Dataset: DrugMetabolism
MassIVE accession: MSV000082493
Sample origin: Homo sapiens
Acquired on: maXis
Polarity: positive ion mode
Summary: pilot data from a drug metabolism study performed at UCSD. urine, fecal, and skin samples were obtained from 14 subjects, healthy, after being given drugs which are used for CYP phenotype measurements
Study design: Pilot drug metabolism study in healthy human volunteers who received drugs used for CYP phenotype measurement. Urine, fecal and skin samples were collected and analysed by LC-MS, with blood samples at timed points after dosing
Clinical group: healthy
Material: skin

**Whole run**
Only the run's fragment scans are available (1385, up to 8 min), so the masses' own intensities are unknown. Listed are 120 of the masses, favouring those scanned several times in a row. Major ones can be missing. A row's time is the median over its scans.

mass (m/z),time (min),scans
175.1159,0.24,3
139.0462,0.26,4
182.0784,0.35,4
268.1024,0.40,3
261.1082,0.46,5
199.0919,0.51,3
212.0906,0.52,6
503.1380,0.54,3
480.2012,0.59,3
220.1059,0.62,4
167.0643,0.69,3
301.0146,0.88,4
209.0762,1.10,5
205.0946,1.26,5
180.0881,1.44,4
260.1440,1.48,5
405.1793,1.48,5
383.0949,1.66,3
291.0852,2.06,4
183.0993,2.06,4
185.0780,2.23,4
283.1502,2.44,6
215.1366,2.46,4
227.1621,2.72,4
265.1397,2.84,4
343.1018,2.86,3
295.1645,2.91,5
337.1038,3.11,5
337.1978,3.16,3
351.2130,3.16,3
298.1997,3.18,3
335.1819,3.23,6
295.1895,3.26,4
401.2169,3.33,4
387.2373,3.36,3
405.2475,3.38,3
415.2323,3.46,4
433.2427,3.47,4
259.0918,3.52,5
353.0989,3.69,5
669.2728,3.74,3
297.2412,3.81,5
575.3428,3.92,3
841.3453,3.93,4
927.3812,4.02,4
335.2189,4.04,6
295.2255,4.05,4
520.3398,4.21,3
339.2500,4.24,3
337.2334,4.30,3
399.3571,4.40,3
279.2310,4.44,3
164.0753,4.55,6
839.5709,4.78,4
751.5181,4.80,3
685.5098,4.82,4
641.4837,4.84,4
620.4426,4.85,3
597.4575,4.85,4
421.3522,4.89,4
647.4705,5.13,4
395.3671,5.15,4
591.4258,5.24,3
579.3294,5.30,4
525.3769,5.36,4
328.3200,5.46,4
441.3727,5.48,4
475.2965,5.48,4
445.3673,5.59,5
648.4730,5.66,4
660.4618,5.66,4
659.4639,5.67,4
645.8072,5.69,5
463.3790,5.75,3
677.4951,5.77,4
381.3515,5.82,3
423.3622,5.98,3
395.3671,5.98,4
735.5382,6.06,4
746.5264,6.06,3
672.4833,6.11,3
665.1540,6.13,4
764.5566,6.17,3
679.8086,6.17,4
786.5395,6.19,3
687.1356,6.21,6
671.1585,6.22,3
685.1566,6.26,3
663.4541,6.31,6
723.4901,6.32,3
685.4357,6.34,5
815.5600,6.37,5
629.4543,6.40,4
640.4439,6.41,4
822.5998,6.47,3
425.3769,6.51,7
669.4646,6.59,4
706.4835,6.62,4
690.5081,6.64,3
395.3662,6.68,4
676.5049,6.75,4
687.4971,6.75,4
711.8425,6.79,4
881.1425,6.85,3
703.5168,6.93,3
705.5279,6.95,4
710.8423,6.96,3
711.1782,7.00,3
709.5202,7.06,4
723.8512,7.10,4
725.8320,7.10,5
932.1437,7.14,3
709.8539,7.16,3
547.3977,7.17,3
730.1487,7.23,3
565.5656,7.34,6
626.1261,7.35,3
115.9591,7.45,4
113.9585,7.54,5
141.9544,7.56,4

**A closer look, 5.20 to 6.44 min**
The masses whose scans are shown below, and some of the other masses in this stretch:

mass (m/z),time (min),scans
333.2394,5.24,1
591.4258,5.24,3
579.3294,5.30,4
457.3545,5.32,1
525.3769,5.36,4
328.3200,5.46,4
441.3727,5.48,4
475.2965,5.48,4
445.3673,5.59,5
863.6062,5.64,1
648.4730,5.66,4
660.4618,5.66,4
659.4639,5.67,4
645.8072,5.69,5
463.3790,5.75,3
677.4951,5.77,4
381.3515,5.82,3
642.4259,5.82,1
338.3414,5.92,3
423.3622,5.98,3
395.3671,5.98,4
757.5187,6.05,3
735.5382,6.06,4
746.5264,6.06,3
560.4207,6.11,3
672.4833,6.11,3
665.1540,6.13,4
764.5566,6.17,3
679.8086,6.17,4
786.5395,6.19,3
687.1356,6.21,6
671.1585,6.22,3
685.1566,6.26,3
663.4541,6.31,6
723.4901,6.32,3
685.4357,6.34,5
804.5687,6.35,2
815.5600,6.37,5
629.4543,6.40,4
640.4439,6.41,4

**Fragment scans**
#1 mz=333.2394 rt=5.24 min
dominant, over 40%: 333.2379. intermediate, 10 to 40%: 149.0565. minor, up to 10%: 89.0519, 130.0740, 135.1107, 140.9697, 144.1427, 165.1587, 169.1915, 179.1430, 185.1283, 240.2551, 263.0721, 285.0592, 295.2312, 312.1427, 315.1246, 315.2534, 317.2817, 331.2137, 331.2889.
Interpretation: The ion is C19H34NaO3+. Another ion of the same compound would help confirm this.

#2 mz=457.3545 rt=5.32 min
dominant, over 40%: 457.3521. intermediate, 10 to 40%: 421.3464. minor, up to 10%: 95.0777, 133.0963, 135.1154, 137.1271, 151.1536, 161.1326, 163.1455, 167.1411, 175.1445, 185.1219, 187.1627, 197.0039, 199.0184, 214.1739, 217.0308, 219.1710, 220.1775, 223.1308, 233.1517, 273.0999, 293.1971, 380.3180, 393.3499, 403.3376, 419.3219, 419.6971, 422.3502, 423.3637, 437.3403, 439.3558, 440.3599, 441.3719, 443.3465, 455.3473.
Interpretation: Mass differences fit H2S to 423.3637.

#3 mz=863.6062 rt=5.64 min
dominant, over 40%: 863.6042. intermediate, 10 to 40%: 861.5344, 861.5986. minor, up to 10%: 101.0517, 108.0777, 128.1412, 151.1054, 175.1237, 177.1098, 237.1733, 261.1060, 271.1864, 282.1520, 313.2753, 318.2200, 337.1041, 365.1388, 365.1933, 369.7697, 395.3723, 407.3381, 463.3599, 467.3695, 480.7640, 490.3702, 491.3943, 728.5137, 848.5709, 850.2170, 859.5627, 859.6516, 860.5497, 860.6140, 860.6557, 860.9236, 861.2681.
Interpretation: Small ions: 151.1054 C5H15N2O3+, 128.1412 C8H18N+.

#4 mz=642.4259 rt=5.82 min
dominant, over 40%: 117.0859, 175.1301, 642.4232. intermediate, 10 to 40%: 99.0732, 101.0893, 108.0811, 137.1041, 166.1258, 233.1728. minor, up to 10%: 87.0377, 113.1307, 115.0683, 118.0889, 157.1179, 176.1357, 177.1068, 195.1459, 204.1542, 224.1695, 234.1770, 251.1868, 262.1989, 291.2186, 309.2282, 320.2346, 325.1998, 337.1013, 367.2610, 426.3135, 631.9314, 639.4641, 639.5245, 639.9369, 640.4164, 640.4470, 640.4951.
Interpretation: Small ions: 113.1307 C8H17+, 108.0811 C7H10N+.

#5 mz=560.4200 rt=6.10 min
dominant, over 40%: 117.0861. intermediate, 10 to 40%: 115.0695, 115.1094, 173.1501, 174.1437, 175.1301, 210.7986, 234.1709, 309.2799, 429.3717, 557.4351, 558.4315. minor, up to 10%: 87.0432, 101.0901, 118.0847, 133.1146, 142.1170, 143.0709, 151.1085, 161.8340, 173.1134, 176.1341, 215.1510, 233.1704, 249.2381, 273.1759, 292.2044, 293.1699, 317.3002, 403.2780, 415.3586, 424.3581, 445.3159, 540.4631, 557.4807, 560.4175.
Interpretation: Small ions: 118.0847 C5H12NO2+, 87.0432 C4H7O2+.

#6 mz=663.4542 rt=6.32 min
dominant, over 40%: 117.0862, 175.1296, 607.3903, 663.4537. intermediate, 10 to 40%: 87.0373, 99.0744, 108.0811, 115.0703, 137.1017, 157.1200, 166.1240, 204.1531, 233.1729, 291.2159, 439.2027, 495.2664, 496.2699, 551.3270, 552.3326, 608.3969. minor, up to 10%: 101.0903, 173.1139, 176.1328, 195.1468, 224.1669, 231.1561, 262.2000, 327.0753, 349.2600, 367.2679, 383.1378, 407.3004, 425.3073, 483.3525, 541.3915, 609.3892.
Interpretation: The ion is C42H64O4P+. This scan alone may not settle the call.

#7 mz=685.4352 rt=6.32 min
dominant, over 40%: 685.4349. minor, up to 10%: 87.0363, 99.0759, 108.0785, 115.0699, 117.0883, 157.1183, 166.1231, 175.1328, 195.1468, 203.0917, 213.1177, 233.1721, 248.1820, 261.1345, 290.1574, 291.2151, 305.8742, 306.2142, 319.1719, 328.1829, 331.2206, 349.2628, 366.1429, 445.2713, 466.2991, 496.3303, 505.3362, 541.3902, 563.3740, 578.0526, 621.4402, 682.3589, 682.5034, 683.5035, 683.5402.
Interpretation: The ion is C42H63NaO4P+. Another ion of the same compound would help confirm this.

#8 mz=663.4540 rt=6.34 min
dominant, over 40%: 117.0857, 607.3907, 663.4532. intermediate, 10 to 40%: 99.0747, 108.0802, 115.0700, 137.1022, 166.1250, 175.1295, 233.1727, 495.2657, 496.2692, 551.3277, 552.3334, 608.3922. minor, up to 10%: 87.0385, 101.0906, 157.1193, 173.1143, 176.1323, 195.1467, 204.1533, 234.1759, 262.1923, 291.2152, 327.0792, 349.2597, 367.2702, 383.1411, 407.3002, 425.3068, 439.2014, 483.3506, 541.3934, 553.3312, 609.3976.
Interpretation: The ion is C42H64O4P+. This scan alone may not settle the call.

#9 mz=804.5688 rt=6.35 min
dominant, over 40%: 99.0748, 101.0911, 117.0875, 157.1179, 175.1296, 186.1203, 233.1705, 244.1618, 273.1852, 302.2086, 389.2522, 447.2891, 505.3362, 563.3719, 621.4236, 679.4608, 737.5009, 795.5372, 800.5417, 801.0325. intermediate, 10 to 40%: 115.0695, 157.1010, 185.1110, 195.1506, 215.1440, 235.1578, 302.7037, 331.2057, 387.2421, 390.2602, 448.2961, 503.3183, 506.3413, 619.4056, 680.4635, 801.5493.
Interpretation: Tentative composition C45H79N3O7P+. Another ion of the same compound would help confirm this.
Peaks:
  157.1010 C12H13+
  215.1440 C15H19O+
  273.1852 C18H25O2+
  331.2057 C24H27O+
  503.3183 C25H48N2O6P+
  505.3362 C25H50N2O6P+
  619.4056 C36H60O6P+
  621.4236 C36H62O6P+
  679.4608 C39H68O7P+
  737.5009 C44H70N2O5P+

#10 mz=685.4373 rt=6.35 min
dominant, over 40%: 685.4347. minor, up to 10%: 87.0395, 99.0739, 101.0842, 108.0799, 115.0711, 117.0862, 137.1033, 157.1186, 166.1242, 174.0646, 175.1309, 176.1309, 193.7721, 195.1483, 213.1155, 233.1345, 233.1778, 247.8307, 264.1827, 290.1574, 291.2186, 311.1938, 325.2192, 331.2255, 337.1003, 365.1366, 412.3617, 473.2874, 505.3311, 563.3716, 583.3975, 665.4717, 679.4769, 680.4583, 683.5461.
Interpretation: The ion is C42H63NaO4P+. Another ion of the same compound would help confirm this.

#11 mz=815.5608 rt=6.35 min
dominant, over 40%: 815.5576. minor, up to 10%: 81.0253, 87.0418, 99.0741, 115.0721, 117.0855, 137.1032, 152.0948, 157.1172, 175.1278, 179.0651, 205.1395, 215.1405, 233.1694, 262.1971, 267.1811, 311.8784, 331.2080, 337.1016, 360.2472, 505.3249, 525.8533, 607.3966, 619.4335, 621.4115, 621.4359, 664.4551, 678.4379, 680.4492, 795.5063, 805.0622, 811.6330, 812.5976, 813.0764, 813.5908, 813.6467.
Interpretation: Tentative composition C46H81NaO8P+. Another ion of the same compound would help confirm this.

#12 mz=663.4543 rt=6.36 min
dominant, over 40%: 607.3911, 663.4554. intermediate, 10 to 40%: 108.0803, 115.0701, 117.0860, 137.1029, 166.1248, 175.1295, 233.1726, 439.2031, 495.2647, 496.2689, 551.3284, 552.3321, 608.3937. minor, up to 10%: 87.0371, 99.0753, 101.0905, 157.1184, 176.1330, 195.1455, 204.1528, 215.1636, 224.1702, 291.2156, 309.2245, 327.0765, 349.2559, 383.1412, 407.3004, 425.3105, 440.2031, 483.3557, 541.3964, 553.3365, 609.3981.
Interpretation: [M+H]+ of C42H63O4P; best candidate, uncertain: Tris(2,4-di-tert-butylphenyl)phosphate, CC(C)(C)c1ccc(OP(=O)(Oc2ccc(C(C)(C)C)cc2C(C)(C)C)Oc2ccc(C(C)(C)C)cc2C(C)(C)C)c(C(C)(C)C)c1. Likely class: Organic phosphoric acids and derivatives.
Peaks:
  383.1412 C22H24O4P+
  439.2031 C26H32O4P+
  495.2647 C30H40O4P+
  551.3284 C34H48O4P+
  607.3911 C38H56O4P+
  663.4554 precursor
Possible structures for C42H63O4P [M+H]+ (probability):
  Tris(2,4-di-tert-butylphenyl)phosphate, CC(C)(C)c1ccc(OP(=O)(Oc2ccc(C(C)(C)C)cc2C(C)(C)C)Oc2ccc(C(C)(C)C)cc2C(C)(C)C)c(C(C)(C)C)c1, p=52%
  tris(2,6-ditert-butylphenyl) phosphate, CC(C)(C)c1cccc(C(C)(C)C)c1OP(=O)(Oc1c(C(C)(C)C)cccc1C(C)(C)C)Oc1c(C(C)(C)C)cccc1C(C)(C)C, p=6%
  tris(2,5-ditert-butylphenyl) phosphate, CC(C)(C)c1ccc(C(C)(C)C)c(OP(=O)(Oc2cc(C(C)(C)C)ccc2C(C)(C)C)Oc2cc(C(C)(C)C)ccc2C(C)(C)C)c1, p=3%
  CC(C)(C)c1cc(OP(=O)(Oc2ccc(C(C)(C)C)cc2C(C)(C)C)Oc2ccc(C(C)(C)C)cc2C(C)(C)C)cc(C(C)(C)C)c1, p=3%
  something else, p=36%

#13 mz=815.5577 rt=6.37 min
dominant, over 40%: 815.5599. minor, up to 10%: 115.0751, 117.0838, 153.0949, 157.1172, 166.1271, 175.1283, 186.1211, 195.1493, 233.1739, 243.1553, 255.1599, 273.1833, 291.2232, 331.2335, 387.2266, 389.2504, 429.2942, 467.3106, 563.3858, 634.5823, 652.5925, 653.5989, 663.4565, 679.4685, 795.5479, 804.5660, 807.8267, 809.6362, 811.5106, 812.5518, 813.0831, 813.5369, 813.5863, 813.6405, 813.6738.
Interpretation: Tentative composition C46H81NaO8P+. Another ion of the same compound would help confirm this.

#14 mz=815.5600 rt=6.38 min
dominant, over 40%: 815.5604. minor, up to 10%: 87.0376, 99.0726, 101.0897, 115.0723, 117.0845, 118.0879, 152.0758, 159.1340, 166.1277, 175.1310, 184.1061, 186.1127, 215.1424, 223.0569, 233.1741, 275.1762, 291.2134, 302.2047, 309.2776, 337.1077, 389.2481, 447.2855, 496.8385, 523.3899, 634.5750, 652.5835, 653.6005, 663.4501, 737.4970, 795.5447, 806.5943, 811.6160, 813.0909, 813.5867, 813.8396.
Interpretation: Tentative composition C46H81NaO8P+. Another ion of the same compound would help confirm this.

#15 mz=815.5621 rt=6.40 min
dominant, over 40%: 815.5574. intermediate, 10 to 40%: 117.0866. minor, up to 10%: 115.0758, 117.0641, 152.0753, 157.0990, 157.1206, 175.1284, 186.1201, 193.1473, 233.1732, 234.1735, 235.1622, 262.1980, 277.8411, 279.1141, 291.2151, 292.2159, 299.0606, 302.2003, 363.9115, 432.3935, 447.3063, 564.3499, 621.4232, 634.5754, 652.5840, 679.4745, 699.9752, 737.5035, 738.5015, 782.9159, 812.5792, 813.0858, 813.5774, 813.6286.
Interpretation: Tentative composition C46H81NaO8P+. Another ion of the same compound would help confirm this.

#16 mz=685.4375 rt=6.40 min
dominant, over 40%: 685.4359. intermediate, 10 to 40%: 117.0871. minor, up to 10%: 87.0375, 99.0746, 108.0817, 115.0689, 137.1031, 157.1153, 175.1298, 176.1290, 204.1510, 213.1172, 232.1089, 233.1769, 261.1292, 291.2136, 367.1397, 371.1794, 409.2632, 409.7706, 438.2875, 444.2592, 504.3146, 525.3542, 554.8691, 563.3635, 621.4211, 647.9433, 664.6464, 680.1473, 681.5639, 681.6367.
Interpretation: Comes out with scan 12, and the two masses fit one molecule, C42H63O4P, as [M+H]+ there and [M+Na]+ here. So this ion is probably C42H63NaO4P+.

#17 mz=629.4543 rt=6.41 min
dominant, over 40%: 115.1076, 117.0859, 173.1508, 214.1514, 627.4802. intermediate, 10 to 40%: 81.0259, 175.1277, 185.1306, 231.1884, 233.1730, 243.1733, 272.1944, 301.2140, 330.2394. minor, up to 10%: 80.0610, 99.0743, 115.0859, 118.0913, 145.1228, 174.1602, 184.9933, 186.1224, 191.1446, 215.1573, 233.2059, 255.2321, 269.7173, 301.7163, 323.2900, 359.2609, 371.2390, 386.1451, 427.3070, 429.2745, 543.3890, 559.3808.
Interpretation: Small ions: 174.1602 C8H20N3O+, 115.0859 C5H11N2O+.

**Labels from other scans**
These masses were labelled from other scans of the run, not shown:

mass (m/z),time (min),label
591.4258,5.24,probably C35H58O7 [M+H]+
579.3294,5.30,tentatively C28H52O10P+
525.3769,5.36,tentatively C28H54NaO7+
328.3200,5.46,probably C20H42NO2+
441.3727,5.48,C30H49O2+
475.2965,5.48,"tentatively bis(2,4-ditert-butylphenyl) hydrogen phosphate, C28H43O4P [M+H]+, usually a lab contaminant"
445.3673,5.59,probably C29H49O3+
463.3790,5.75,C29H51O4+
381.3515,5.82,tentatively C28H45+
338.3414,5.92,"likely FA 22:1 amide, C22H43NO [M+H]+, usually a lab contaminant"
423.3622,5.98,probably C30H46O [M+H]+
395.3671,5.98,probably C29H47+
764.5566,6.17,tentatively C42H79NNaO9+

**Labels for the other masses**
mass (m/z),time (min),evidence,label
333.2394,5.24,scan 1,probably C19H34NaO3+
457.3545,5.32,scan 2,unlabelled
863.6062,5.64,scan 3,unlabelled
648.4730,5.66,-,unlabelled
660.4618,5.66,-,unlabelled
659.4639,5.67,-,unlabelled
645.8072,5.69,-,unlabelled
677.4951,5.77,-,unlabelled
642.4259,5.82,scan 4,unlabelled
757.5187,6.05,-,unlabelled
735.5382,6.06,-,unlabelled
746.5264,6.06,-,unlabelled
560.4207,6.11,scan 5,unlabelled
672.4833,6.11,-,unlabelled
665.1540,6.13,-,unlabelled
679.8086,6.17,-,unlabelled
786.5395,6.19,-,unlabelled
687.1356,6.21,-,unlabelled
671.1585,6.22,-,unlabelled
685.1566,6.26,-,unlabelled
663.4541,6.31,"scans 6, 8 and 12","tentatively Tris(2,4-di-tert-butylphenyl)phosphate, C42H63O4P [M+H]+, usually a lab contaminant"
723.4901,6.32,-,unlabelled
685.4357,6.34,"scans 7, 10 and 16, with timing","probably [M+Na]+ of the molecule that gives 663.4541 (tentatively Tris(2,4-di-tert-butylphenyl)phosphate), usually a lab contaminant"
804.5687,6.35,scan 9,tentatively C45H79N3O7P+
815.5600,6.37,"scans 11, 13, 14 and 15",tentatively C46H81NaO8P+
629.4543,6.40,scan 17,unlabelled
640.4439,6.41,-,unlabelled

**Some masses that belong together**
- At 6.31 min, 2 masses probably come from one molecule, tentatively Tris(2,4-di-tert-butylphenyl)phosphate (C42H63O4P), usually a lab contaminant: 663.4541 [M+H]+ and 685.4357 [M+Na]+.